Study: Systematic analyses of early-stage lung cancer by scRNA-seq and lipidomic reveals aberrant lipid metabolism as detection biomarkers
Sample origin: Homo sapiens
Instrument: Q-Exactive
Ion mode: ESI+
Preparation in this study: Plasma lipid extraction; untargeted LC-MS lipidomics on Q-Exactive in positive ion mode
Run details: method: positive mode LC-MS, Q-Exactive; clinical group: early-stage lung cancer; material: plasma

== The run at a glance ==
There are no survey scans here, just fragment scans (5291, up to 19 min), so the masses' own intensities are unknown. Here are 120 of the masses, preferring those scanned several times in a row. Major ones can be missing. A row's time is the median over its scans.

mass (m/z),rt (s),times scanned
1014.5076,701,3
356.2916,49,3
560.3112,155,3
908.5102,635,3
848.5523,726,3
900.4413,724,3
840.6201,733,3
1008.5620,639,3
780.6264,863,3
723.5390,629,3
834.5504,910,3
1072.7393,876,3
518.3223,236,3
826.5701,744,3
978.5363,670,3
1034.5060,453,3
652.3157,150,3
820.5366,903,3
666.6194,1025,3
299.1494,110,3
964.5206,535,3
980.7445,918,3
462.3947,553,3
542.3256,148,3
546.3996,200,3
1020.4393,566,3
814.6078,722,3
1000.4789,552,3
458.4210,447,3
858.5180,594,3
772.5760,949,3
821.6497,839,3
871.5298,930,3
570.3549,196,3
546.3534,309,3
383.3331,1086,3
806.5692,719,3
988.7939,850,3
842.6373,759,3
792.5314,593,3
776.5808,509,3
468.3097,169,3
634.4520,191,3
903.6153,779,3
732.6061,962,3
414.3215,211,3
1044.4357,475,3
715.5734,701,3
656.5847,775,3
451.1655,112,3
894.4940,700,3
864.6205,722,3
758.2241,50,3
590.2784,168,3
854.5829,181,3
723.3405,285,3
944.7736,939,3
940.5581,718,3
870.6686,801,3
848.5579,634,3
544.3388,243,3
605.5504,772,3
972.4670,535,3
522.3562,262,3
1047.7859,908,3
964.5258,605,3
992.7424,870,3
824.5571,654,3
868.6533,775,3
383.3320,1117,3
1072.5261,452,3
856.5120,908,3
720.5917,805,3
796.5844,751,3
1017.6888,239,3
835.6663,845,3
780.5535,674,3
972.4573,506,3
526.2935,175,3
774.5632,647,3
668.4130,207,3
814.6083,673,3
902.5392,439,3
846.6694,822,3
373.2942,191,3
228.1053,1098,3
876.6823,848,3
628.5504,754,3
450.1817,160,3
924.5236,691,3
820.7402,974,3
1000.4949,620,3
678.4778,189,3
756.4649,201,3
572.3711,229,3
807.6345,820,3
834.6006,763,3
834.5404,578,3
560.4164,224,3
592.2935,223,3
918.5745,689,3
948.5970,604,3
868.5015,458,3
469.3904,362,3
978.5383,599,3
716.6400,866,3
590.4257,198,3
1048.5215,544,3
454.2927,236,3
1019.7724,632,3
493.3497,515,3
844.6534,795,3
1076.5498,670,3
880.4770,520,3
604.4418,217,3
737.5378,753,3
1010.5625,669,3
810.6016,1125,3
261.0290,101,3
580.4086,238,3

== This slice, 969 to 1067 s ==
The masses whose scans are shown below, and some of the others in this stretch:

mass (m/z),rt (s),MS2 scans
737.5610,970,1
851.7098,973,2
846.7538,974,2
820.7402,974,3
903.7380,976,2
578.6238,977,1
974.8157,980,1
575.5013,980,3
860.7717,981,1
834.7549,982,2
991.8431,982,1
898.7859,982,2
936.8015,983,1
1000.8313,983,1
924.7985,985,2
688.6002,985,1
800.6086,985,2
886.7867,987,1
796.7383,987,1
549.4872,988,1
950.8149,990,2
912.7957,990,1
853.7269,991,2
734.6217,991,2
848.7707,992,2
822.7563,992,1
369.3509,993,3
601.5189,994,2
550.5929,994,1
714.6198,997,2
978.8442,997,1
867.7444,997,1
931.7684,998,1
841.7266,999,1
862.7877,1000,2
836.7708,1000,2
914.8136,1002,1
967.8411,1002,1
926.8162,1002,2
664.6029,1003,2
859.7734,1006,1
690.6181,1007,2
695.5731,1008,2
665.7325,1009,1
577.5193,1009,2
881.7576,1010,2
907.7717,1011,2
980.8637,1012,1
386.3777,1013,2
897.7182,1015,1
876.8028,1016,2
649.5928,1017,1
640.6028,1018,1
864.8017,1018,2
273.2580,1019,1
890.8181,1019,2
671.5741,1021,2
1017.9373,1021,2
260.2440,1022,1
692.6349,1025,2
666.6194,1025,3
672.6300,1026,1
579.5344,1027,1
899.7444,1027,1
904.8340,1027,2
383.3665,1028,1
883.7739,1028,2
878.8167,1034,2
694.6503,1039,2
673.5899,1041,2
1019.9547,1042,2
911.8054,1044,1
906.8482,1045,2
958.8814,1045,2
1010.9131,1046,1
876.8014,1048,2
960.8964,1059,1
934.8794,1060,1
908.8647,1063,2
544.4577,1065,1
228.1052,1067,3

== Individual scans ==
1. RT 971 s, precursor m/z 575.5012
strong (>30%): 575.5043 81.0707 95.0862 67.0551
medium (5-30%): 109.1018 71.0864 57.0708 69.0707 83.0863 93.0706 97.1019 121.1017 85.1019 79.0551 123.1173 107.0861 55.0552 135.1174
Ion formula C37H67O4+; adduct and structure open. Estimated probability 1.00. Likely class: Glycerolipids.
Peak formulas, by exact mass:
55.0552: C4H7+
57.0708: C4H9+
67.0551: C5H7+
69.0707: C5H9+
71.0864: C5H11+
79.0551: C6H7+
81.0707: C6H9+
83.0863: C6H11+
85.1019: C6H13+
93.0706: C7H9+
95.0862: C7H11+
97.1019: C7H13+
107.0861: C8H11+
109.1018: C8H13+
121.1017: C9H13+
123.1173: C9H15+
135.1174: C10H15+
575.5043: precursor

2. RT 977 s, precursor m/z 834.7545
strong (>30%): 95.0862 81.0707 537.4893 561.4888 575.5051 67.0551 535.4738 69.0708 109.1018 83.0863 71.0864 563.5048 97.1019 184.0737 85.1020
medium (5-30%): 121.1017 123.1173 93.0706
Level 4: C52H100NO6+.
Peak formulas, by exact mass:
67.0551: C5H7+
69.0708: C5H9+
71.0864: C5H11+
81.0707: C6H9+
83.0863: C6H11+
85.1020: C6H13+
93.0706: C7H9+
95.0862: C7H11+
97.1019: C7H13+
109.1018: C8H13+
121.1017: C9H13+
123.1173: C9H15+
535.4738: C34H63O4+
537.4893: C34H65O4+
561.4888: C36H65O4+
563.5048: C36H67O4+
575.5051: C37H67O4+

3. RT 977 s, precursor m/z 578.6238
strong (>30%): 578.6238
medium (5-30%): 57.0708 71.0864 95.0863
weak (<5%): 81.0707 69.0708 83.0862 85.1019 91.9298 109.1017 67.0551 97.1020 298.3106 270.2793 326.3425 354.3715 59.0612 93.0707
Ion formula C39H80NO+; adduct and structure open. Estimated probability 0.96.
Peak formulas, by exact mass:
57.0708: C4H9+
67.0551: C5H7+
69.0708: C5H9+
71.0864: C5H11+
81.0707: C6H9+
83.0862: C6H11+
85.1019: C6H13+
93.0707: C7H9+
95.0863: C7H11+
97.1020: C7H13+
109.1017: C8H13+
270.2793: C17H36NO+
298.3106: C19H40NO+
326.3425: C21H44NO+
578.6238: precursor

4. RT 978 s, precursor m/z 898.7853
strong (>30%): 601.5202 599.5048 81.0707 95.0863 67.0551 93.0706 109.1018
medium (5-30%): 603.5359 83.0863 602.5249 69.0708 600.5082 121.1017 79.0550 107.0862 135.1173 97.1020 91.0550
Lipid: TG 54:5 (C57H100O6, [M+NH4]+).
Peak formulas, by exact mass:
67.0551: C5H7+
69.0708: C5H9+
79.0550: C6H7+
81.0707: C6H9+
83.0863: C6H11+
91.0550: C7H7+
93.0706: C7H9+
95.0863: C7H11+
97.1020: C7H13+
107.0862: C8H11+
109.1018: C8H13+
121.1017: C9H13+
135.1173: C10H15+
599.5048: C39H67O4+
601.5202: C39H69O4+
603.5359: C39H71O4+

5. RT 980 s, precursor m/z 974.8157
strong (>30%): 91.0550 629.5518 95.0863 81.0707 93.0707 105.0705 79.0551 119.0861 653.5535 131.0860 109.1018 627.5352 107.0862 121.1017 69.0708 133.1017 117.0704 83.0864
Ion formula C63H108NO6+; adduct and structure open. Estimated probability 1.00. Likely class: Glycerolipids.
Peak formulas, by exact mass:
69.0708: C5H9+
79.0551: C6H7+
81.0707: C6H9+
83.0864: C6H11+
91.0550: C7H7+
93.0707: C7H9+
95.0863: C7H11+
105.0705: C8H9+
107.0862: C8H11+
109.1018: C8H13+
117.0704: C9H9+
119.0861: C9H11+
121.1017: C9H13+
131.0860: C10H11+
133.1017: C10H13+
627.5352: C41H71O4+
629.5518: C41H73O4+
653.5535: C43H73O4+

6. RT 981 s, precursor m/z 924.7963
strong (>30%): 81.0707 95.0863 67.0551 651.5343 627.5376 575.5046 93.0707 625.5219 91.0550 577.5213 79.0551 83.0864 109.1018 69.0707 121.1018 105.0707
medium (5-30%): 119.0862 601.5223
Best ion formula, uncertain: C59H106NO6+.
Peak formulas, by exact mass:
67.0551: C5H7+
69.0707: C5H9+
79.0551: C6H7+
81.0707: C6H9+
83.0864: C6H11+
91.0550: C7H7+
93.0707: C7H9+
95.0863: C7H11+
105.0707: C8H9+
109.1018: C8H13+
119.0862: C9H11+
121.1018: C9H13+
575.5046: C37H67O4+
577.5213: C37H69O4+
601.5223: C39H69O4+
625.5219: C41H69O4+
627.5376: C41H71O4+
651.5343: C43H71O4+

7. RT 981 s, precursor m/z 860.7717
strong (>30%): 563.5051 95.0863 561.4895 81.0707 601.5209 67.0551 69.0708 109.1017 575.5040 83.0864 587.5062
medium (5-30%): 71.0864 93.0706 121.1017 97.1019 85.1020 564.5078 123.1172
Level 3: TG 51:3 | C54H98O6 | [M+NH4]+.
Peak formulas, by exact mass:
67.0551: C5H7+
69.0708: C5H9+
71.0864: C5H11+
81.0707: C6H9+
83.0864: C6H11+
85.1020: C6H13+
93.0706: C7H9+
95.0863: C7H11+
97.1019: C7H13+
109.1017: C8H13+
121.1017: C9H13+
123.1172: C9H15+
561.4895: C36H65O4+
563.5051: C36H67O4+
575.5040: C37H67O4+
587.5062: C38H67O4+
601.5209: C39H69O4+

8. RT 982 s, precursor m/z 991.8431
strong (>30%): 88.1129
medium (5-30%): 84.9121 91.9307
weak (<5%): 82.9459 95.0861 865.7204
Ion formula C63H111N2O6+; adduct and structure open. Another ion of the same compound would help confirm this. Estimated probability 0.97.
Peak formulas, by exact mass:
88.1129: C5H14N+

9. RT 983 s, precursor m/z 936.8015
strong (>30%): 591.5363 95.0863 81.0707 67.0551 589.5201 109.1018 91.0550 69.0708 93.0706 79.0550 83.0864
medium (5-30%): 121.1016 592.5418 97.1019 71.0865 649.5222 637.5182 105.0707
Ion formula C60H106NO6+; adduct and structure open. Estimated probability 0.91. Likely class: Glycerolipids.
Peak formulas, by exact mass:
67.0551: C5H7+
69.0708: C5H9+
71.0865: C5H11+
79.0550: C6H7+
81.0707: C6H9+
83.0864: C6H11+
91.0550: C7H7+
93.0706: C7H9+
95.0863: C7H11+
97.1019: C7H13+
105.0707: C8H9+
109.1018: C8H13+
121.1016: C9H13+
589.5201: C38H69O4+
591.5363: C38H71O4+
649.5222: C43H69O4+

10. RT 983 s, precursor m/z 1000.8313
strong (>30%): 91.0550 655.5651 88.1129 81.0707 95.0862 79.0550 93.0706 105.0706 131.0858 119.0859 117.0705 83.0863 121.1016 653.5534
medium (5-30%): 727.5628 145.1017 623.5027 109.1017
Ion formula C65H110NO6+; adduct and structure open. Estimated probability 0.98. Likely class: Glycerolipids.
Peak formulas, by exact mass:
79.0550: C6H7+
81.0707: C6H9+
83.0863: C6H11+
91.0550: C7H7+
93.0706: C7H9+
95.0862: C7H11+
105.0706: C8H9+
109.1017: C8H13+
117.0705: C9H9+
119.0859: C9H11+
121.1016: C9H13+
131.0858: C10H11+
145.1017: C11H13+
653.5534: C43H73O4+

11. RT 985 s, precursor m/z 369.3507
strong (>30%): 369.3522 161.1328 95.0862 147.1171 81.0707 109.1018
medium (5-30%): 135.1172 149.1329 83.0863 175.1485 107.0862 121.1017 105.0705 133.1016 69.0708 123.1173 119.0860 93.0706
Ion formula C27H45+; adduct and structure open. Estimated probability 1.00. Likely class: Steroids and steroid derivatives. Possibly formed in the source.
Peak formulas, by exact mass:
69.0708: C5H9+
81.0707: C6H9+
83.0863: C6H11+
93.0706: C7H9+
95.0862: C7H11+
105.0705: C8H9+
107.0862: C8H11+
109.1018: C8H13+
119.0860: C9H11+
121.1017: C9H13+
123.1173: C9H15+
133.1016: C10H13+
135.1172: C10H15+
147.1171: C11H15+
149.1329: C11H17+
161.1328: C12H17+
175.1485: C13H19+
369.3522: precursor

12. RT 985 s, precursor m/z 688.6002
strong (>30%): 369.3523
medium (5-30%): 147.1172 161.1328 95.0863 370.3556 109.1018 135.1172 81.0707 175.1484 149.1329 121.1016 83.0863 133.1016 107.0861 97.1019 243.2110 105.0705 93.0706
[M+NH4]+ of CE 20:5, C47H74O2 (rule-based lipid annotation).
Peak formulas, by exact mass:
81.0707: C6H9+
83.0863: C6H11+
93.0706: C7H9+
95.0863: C7H11+
97.1019: C7H13+
105.0705: C8H9+
107.0861: C8H11+
109.1018: C8H13+
121.1016: C9H13+
133.1016: C10H13+
135.1172: C10H15+
147.1172: C11H15+
149.1329: C11H17+
161.1328: C12H17+
175.1484: C13H19+
243.2110: C18H27+
369.3523: C27H45+

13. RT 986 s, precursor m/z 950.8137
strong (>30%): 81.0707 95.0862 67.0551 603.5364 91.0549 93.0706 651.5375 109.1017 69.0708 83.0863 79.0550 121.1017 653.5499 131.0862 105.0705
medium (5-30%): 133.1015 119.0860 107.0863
[M+NH4]+ of TG 58:7, C61H104O6 (rule-based lipid annotation).
Peak formulas, by exact mass:
67.0551: C5H7+
69.0708: C5H9+
79.0550: C6H7+
81.0707: C6H9+
83.0863: C6H11+
91.0549: C7H7+
93.0706: C7H9+
95.0862: C7H11+
105.0705: C8H9+
107.0863: C8H11+
109.1017: C8H13+
119.0860: C9H11+
121.1017: C9H13+
131.0862: C10H11+
133.1015: C10H13+
603.5364: C39H71O4+
651.5375: C43H71O4+
653.5499: C43H73O4+

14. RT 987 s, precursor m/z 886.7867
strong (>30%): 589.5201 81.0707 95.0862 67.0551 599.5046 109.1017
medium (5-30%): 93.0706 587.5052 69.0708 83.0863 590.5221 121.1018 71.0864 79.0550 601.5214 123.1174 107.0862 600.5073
Level 3: TG 53:4 | C56H100O6 | [M+NH4]+.
Peak formulas, by exact mass:
67.0551: C5H7+
69.0708: C5H9+
71.0864: C5H11+
79.0550: C6H7+
81.0707: C6H9+
83.0863: C6H11+
93.0706: C7H9+
95.0862: C7H11+
107.0862: C8H11+
109.1017: C8H13+
121.1018: C9H13+
123.1174: C9H15+
587.5052: C38H67O4+
589.5201: C38H69O4+
599.5046: C39H67O4+
601.5214: C39H69O4+

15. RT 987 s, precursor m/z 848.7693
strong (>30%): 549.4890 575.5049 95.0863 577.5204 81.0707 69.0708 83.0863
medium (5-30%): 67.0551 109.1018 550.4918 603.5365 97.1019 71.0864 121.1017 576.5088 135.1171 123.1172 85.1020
Level 3: TG 50:2 | C53H98O6 | [M+NH4]+.
Peak formulas, by exact mass:
67.0551: C5H7+
69.0708: C5H9+
71.0864: C5H11+
81.0707: C6H9+
83.0863: C6H11+
85.1020: C6H13+
95.0863: C7H11+
97.1019: C7H13+
109.1018: C8H13+
121.1017: C9H13+
123.1172: C9H15+
135.1171: C10H15+
549.4890: C35H65O4+
575.5049: C37H67O4+
577.5204: C37H69O4+
603.5365: C39H71O4+

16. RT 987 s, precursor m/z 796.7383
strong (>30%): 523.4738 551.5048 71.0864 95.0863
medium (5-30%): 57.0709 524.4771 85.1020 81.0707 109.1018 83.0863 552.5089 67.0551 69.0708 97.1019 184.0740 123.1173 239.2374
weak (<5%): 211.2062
Level 3: TG 46:0 | C49H94O6 | [M+NH4]+. Only the total of carbons and double bonds is known.
Peak formulas, by exact mass:
57.0709: C4H9+
67.0551: C5H7+
69.0708: C5H9+
71.0864: C5H11+
81.0707: C6H9+
83.0863: C6H11+
85.1020: C6H13+
95.0863: C7H11+
97.1019: C7H13+
109.1018: C8H13+
123.1173: C9H15+
211.2062: C14H27O+
239.2374: C16H31O+
523.4738: C33H63O4+
551.5048: C35H67O4+

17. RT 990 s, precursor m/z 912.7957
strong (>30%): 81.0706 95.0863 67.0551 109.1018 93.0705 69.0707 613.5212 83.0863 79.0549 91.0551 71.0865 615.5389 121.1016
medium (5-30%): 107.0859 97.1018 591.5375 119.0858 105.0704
Ion formula C58H106NO6+; adduct and structure open. Estimated probability 0.99. Likely class: Glycerolipids.
Peak formulas, by exact mass:
67.0551: C5H7+
69.0707: C5H9+
71.0865: C5H11+
79.0549: C6H7+
81.0706: C6H9+
83.0863: C6H11+
91.0551: C7H7+
93.0705: C7H9+
95.0863: C7H11+
97.1018: C7H13+
105.0704: C8H9+
107.0859: C8H11+
109.1018: C8H13+
119.0858: C9H11+
121.1016: C9H13+
591.5375: C38H71O4+
613.5212: C40H69O4+
615.5389: C40H71O4+

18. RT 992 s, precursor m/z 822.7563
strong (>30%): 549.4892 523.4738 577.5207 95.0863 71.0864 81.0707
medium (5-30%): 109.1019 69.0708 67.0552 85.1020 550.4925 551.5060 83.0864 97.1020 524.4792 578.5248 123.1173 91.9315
Level 3: TG 48:1 | C51H96O6 | [M+NH4]+.
Peak formulas, by exact mass:
67.0552: C5H7+
69.0708: C5H9+
71.0864: C5H11+
81.0707: C6H9+
83.0864: C6H11+
85.1020: C6H13+
95.0863: C7H11+
97.1020: C7H13+
109.1019: C8H13+
123.1173: C9H15+
523.4738: C33H63O4+
549.4892: C35H65O4+
551.5060: C35H67O4+
577.5207: C37H69O4+

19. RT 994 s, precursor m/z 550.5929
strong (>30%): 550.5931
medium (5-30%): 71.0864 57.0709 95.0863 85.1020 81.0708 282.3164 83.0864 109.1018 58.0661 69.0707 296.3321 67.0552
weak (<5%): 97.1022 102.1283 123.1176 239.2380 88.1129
Ion formula C37H76NO+; adduct and structure open. Estimated probability 0.92.
Peak formulas, by exact mass:
57.0709: C4H9+
58.0661: C3H8N+
67.0552: C5H7+
69.0707: C5H9+
71.0864: C5H11+
81.0708: C6H9+
83.0864: C6H11+
85.1020: C6H13+
88.1129: C5H14N+
95.0863: C7H11+
97.1022: C7H13+
102.1283: C6H16N+
109.1018: C8H13+
123.1176: C9H15+
239.2380: C16H31O+
282.3164: C19H40N+
296.3321: C20H42N+
550.5931: precursor

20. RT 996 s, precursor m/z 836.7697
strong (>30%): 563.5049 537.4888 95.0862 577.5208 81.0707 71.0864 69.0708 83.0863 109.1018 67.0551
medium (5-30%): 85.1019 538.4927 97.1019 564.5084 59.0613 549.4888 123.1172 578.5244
[M+NH4]+ of TG 49:1, C52H98O6 (rule-based lipid annotation).
Peak formulas, by exact mass:
67.0551: C5H7+
69.0708: C5H9+
71.0864: C5H11+
81.0707: C6H9+
83.0863: C6H11+
85.1019: C6H13+
95.0862: C7H11+
97.1019: C7H13+
109.1018: C8H13+
123.1172: C9H15+
537.4888: C34H65O4+
549.4888: C35H65O4+
563.5049: C36H67O4+
577.5208: C37H69O4+

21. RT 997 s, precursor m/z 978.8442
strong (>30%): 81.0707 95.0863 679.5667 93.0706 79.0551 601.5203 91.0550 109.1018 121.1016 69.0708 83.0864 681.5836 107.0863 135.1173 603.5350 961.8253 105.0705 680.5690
Ion formula C63H112NO6+; adduct and structure open. Estimated probability 1.00. Likely class: Glycerolipids.
Peak formulas, by exact mass:
69.0708: C5H9+
79.0551: C6H7+
81.0707: C6H9+
83.0864: C6H11+
91.0550: C7H7+
93.0706: C7H9+
95.0863: C7H11+
105.0705: C8H9+
107.0863: C8H11+
109.1018: C8H13+
121.1016: C9H13+
135.1173: C10H15+
601.5203: C39H69O4+
603.5350: C39H71O4+
679.5667: C45H75O4+
681.5836: C45H77O4+
961.8253: C63H109O6+ (loss of NH3)

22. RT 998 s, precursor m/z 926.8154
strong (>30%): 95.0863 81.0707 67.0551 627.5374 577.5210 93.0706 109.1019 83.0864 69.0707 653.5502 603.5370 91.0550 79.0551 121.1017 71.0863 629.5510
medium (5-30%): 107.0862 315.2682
[M+NH4]+ of TG 56:5, C59H104O6 (rule-based lipid annotation).
Peak formulas, by exact mass:
67.0551: C5H7+
69.0707: C5H9+
71.0863: C5H11+
79.0551: C6H7+
81.0707: C6H9+
83.0864: C6H11+
91.0550: C7H7+
93.0706: C7H9+
95.0863: C7H11+
107.0862: C8H11+
109.1019: C8H13+
121.1017: C9H13+
315.2682: C22H35O+
577.5210: C37H69O4+
603.5370: C39H71O4+
627.5374: C41H71O4+
629.5510: C41H73O4+
653.5502: C43H73O4+

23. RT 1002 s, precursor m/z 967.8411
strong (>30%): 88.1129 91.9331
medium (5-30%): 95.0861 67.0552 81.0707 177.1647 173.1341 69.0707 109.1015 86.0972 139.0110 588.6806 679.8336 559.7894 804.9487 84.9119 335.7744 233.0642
Ion formula C61H111N2O6+; adduct and structure open. Another ion of the same compound would help confirm this. Estimated probability 0.91.
Peak formulas, by exact mass:
67.0552: C5H7+
69.0707: C5H9+
81.0707: C6H9+
86.0972: C5H12N+
88.1129: C5H14N+
95.0861: C7H11+
109.1015: C8H13+
173.1341: C13H17+
177.1647: C13H21+

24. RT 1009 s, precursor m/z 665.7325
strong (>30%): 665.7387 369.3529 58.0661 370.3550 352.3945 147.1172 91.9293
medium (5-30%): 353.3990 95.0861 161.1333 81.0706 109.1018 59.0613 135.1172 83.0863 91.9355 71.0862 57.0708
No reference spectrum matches. No confident formula. Fragments with one fitting formula: 161.1333 C12H17+, 147.1172 C11H15+, 135.1172 C10H15+, 109.1018 C8H13+, 95.0861 C7H11+, 83.0863 C6H11+, 81.0706 C6H9+, 71.0862 C5H11+, 59.0613 C2H7N2+, 58.0661 C3H8N+, 57.0708 C4H9+.

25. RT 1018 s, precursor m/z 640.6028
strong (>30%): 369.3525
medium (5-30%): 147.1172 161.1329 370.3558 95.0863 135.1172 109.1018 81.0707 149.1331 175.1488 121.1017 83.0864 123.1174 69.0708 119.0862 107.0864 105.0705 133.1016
CE 16:1, C43H74O2, [M+NH4]+; cholesteryl ester by its class-specific fragments.
Peak formulas, by exact mass:
69.0708: C5H9+
81.0707: C6H9+
83.0864: C6H11+
95.0863: C7H11+
105.0705: C8H9+
107.0864: C8H11+
109.1018: C8H13+
119.0862: C9H11+
121.1017: C9H13+
123.1174: C9H15+
133.1016: C10H13+
135.1172: C10H15+
147.1172: C11H15+
149.1331: C11H17+
161.1329: C12H17+
175.1488: C13H19+
369.3525: C27H45+

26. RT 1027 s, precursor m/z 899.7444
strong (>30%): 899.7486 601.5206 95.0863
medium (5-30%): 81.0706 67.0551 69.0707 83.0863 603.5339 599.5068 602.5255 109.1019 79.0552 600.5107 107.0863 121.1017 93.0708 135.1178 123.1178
Best ion formula, uncertain: C55H104KO6+.
Peak formulas, by exact mass:
67.0551: C5H7+
69.0707: C5H9+
79.0552: C6H7+
81.0706: C6H9+
83.0863: C6H11+
93.0708: C7H9+
95.0863: C7H11+
107.0863: C8H11+
109.1019: C8H13+
121.1017: C9H13+
123.1178: C9H15+
135.1178: C10H15+
601.5206: C39H69O4+
899.7486: precursor

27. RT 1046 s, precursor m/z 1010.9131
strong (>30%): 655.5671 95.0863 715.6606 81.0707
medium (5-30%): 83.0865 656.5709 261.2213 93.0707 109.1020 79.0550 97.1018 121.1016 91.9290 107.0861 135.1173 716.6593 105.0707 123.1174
[M+NH4]+ of TG 62:5, C65H116O6 (rule-based lipid annotation).
Peak formulas, by exact mass:
79.0550: C6H7+
81.0707: C6H9+
83.0865: C6H11+
93.0707: C7H9+
95.0863: C7H11+
97.1018: C7H13+
105.0707: C8H9+
107.0861: C8H11+
109.1020: C8H13+
121.1016: C9H13+
123.1174: C9H15+
135.1173: C10H15+
261.2213: C18H29O+
655.5671: C43H75O4+
715.6606: C47H87O4+
716.6593: C46H86NO4+

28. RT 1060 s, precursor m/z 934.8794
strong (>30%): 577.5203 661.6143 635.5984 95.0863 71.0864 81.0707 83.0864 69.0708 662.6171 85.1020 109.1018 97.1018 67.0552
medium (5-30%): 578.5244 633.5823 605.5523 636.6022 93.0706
[M+NH4]+ of TG 56:1, C59H112O6 (rule-based lipid annotation).
Peak formulas, by exact mass:
67.0552: C5H7+
69.0708: C5H9+
71.0864: C5H11+
81.0707: C6H9+
83.0864: C6H11+
85.1020: C6H13+
93.0706: C7H9+
95.0863: C7H11+
97.1018: C7H13+
109.1018: C8H13+
577.5203: C37H69O4+
605.5523: C39H73O4+
633.5823: C41H77O4+
635.5984: C41H79O4+
661.6143: C43H81O4+

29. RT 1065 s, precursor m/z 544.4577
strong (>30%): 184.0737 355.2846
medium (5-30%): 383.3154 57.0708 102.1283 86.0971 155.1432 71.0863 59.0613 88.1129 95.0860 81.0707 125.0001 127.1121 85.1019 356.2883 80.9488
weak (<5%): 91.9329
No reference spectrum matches. No confident formula. Fragments with one fitting formula: 102.1283 C6H16N+, 95.0860 C7H11+, 88.1129 C5H14N+, 86.0971 C5H12N+, 85.1019 C6H13+, 81.0707 C6H9+, 71.0863 C5H11+, 59.0613 C2H7N2+, 57.0708 C4H9+.

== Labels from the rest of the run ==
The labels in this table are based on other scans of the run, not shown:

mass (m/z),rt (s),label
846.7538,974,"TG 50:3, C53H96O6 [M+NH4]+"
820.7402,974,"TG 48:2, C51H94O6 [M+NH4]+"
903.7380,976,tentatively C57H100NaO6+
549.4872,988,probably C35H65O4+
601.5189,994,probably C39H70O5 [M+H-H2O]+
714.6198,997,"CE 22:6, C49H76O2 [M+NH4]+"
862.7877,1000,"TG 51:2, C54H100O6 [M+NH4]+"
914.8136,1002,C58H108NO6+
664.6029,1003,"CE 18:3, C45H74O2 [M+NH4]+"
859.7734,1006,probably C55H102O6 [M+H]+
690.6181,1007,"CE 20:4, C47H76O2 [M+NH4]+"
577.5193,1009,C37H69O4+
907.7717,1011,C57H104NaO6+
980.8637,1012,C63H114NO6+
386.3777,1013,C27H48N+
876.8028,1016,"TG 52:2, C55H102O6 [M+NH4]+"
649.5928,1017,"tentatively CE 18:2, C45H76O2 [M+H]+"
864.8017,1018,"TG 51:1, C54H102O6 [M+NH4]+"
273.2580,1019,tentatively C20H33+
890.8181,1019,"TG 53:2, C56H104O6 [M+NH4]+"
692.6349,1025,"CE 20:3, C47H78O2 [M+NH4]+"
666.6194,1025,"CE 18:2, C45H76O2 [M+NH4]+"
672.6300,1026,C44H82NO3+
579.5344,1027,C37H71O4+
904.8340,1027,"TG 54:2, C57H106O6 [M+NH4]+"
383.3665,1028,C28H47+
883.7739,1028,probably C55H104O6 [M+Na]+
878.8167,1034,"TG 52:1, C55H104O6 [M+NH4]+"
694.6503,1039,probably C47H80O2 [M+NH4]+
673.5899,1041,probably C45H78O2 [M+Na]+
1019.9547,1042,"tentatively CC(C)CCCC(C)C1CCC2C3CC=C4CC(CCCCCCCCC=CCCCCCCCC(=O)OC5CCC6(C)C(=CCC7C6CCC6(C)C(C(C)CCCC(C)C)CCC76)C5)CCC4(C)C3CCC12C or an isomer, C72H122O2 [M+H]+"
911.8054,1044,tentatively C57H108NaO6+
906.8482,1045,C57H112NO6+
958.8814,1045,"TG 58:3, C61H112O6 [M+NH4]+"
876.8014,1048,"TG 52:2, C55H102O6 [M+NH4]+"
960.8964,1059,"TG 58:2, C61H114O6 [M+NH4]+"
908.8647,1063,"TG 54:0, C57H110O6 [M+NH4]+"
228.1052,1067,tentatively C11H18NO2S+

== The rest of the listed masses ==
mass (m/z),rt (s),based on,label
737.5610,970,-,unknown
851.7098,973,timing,probably [M+Na]+ of the molecule that gives 846.7538 (TG 50:3)
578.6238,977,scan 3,C39H80NO+
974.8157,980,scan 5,C63H108NO6+
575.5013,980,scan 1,C37H67O4+
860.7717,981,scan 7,"TG 51:3, C54H98O6 [M+NH4]+"
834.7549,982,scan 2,C52H100NO6+
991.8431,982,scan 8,probably C63H111N2O6+
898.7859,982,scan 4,"TG 54:5, C57H100O6 [M+NH4]+"
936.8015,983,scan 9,C60H106NO6+
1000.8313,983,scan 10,C65H110NO6+
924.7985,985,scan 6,tentatively C59H106NO6+
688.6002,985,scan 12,"CE 20:5, C47H74O2 [M+NH4]+"
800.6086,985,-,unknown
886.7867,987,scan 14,"TG 53:4, C56H100O6 [M+NH4]+"
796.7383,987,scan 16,"TG 46:0, C49H94O6 [M+NH4]+"
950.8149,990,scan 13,"TG 58:7, C61H104O6 [M+NH4]+"
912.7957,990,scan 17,C58H106NO6+
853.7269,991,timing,probably [M+Na]+ of the molecule that gives 848.7707 (TG 50:2)
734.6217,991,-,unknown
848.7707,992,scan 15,"TG 50:2, C53H98O6 [M+NH4]+"
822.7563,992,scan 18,"TG 48:1, C51H96O6 [M+NH4]+"
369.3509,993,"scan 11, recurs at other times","C27H45+ (perhaps background, or a peak's tail)"
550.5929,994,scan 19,C37H76NO+
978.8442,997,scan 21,C63H112NO6+
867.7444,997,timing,probably [M+Na]+ of the molecule that gives 862.7877 (TG 51:2)
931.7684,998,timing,probably [M+Na]+ of the molecule that gives 926.8162 (TG 56:5)
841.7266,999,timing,probably [M+Na]+ of the molecule that gives 836.7708 (TG 49:1)
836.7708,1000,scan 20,"TG 49:1, C52H98O6 [M+NH4]+"
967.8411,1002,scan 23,probably C61H111N2O6+
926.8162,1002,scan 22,"TG 56:5, C59H104O6 [M+NH4]+"
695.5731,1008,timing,probably [M+Na]+ of the molecule that gives 690.6181 (CE 20:4)
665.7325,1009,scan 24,unknown
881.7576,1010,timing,probably [M+Na]+ of the molecule that gives 859.7734 (C55H102O6)
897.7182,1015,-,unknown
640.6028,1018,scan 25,"CE 16:1, C43H74O2 [M+NH4]+"
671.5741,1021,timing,probably [M+Na]+ of the molecule that gives 666.6194 (CE 18:2)
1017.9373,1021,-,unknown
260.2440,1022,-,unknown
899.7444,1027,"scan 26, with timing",probably [M+K]+ of the molecule that gives 883.7739 (C55H104O6)
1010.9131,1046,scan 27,"TG 62:5, C65H116O6 [M+NH4]+"
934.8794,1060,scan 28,"TG 56:1, C59H112O6 [M+NH4]+"
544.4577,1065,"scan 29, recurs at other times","unknown (perhaps background, or a peak's tail)"

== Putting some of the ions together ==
- At 974 s, 2 masses probably come from one molecule, TG 50:3 (C53H96O6): 846.7538 [M+NH4]+ and 851.7098 [M+Na]+.
- At 992 s, 2 masses probably come from one molecule, TG 50:2 (C53H98O6): 848.7707 [M+NH4]+ and 853.7269 [M+Na]+.
- At 1000 s, 2 masses probably come from one molecule, TG 51:2 (C54H100O6): 862.7877 [M+NH4]+ and 867.7444 [M+Na]+.
- At 1000 s, 2 masses probably come from one molecule, TG 49:1 (C52H98O6): 836.7708 [M+NH4]+ and 841.7266 [M+Na]+.
- At 1002 s, 2 masses probably come from one molecule, TG 56:5 (C59H104O6): 926.8162 [M+NH4]+ and 931.7684 [M+Na]+.
- At 1006 s, 2 masses probably come from one molecule, C55H102O6: 859.7734 [M+H]+ and 881.7576 [M+Na]+.
- At 1007 s, 2 masses probably come from one molecule, CE 20:4 (C47H76O2): 690.6181 [M+NH4]+ and 695.5731 [M+Na]+.
- At 1025 s, 2 masses probably come from one molecule, CE 18:2 (C45H76O2): 666.6194 [M+NH4]+ and 671.5741 [M+Na]+.
- At 1028 s, 2 masses probably come from one molecule, C55H104O6: 883.7739 [M+Na]+ and 899.7444 [M+K]+.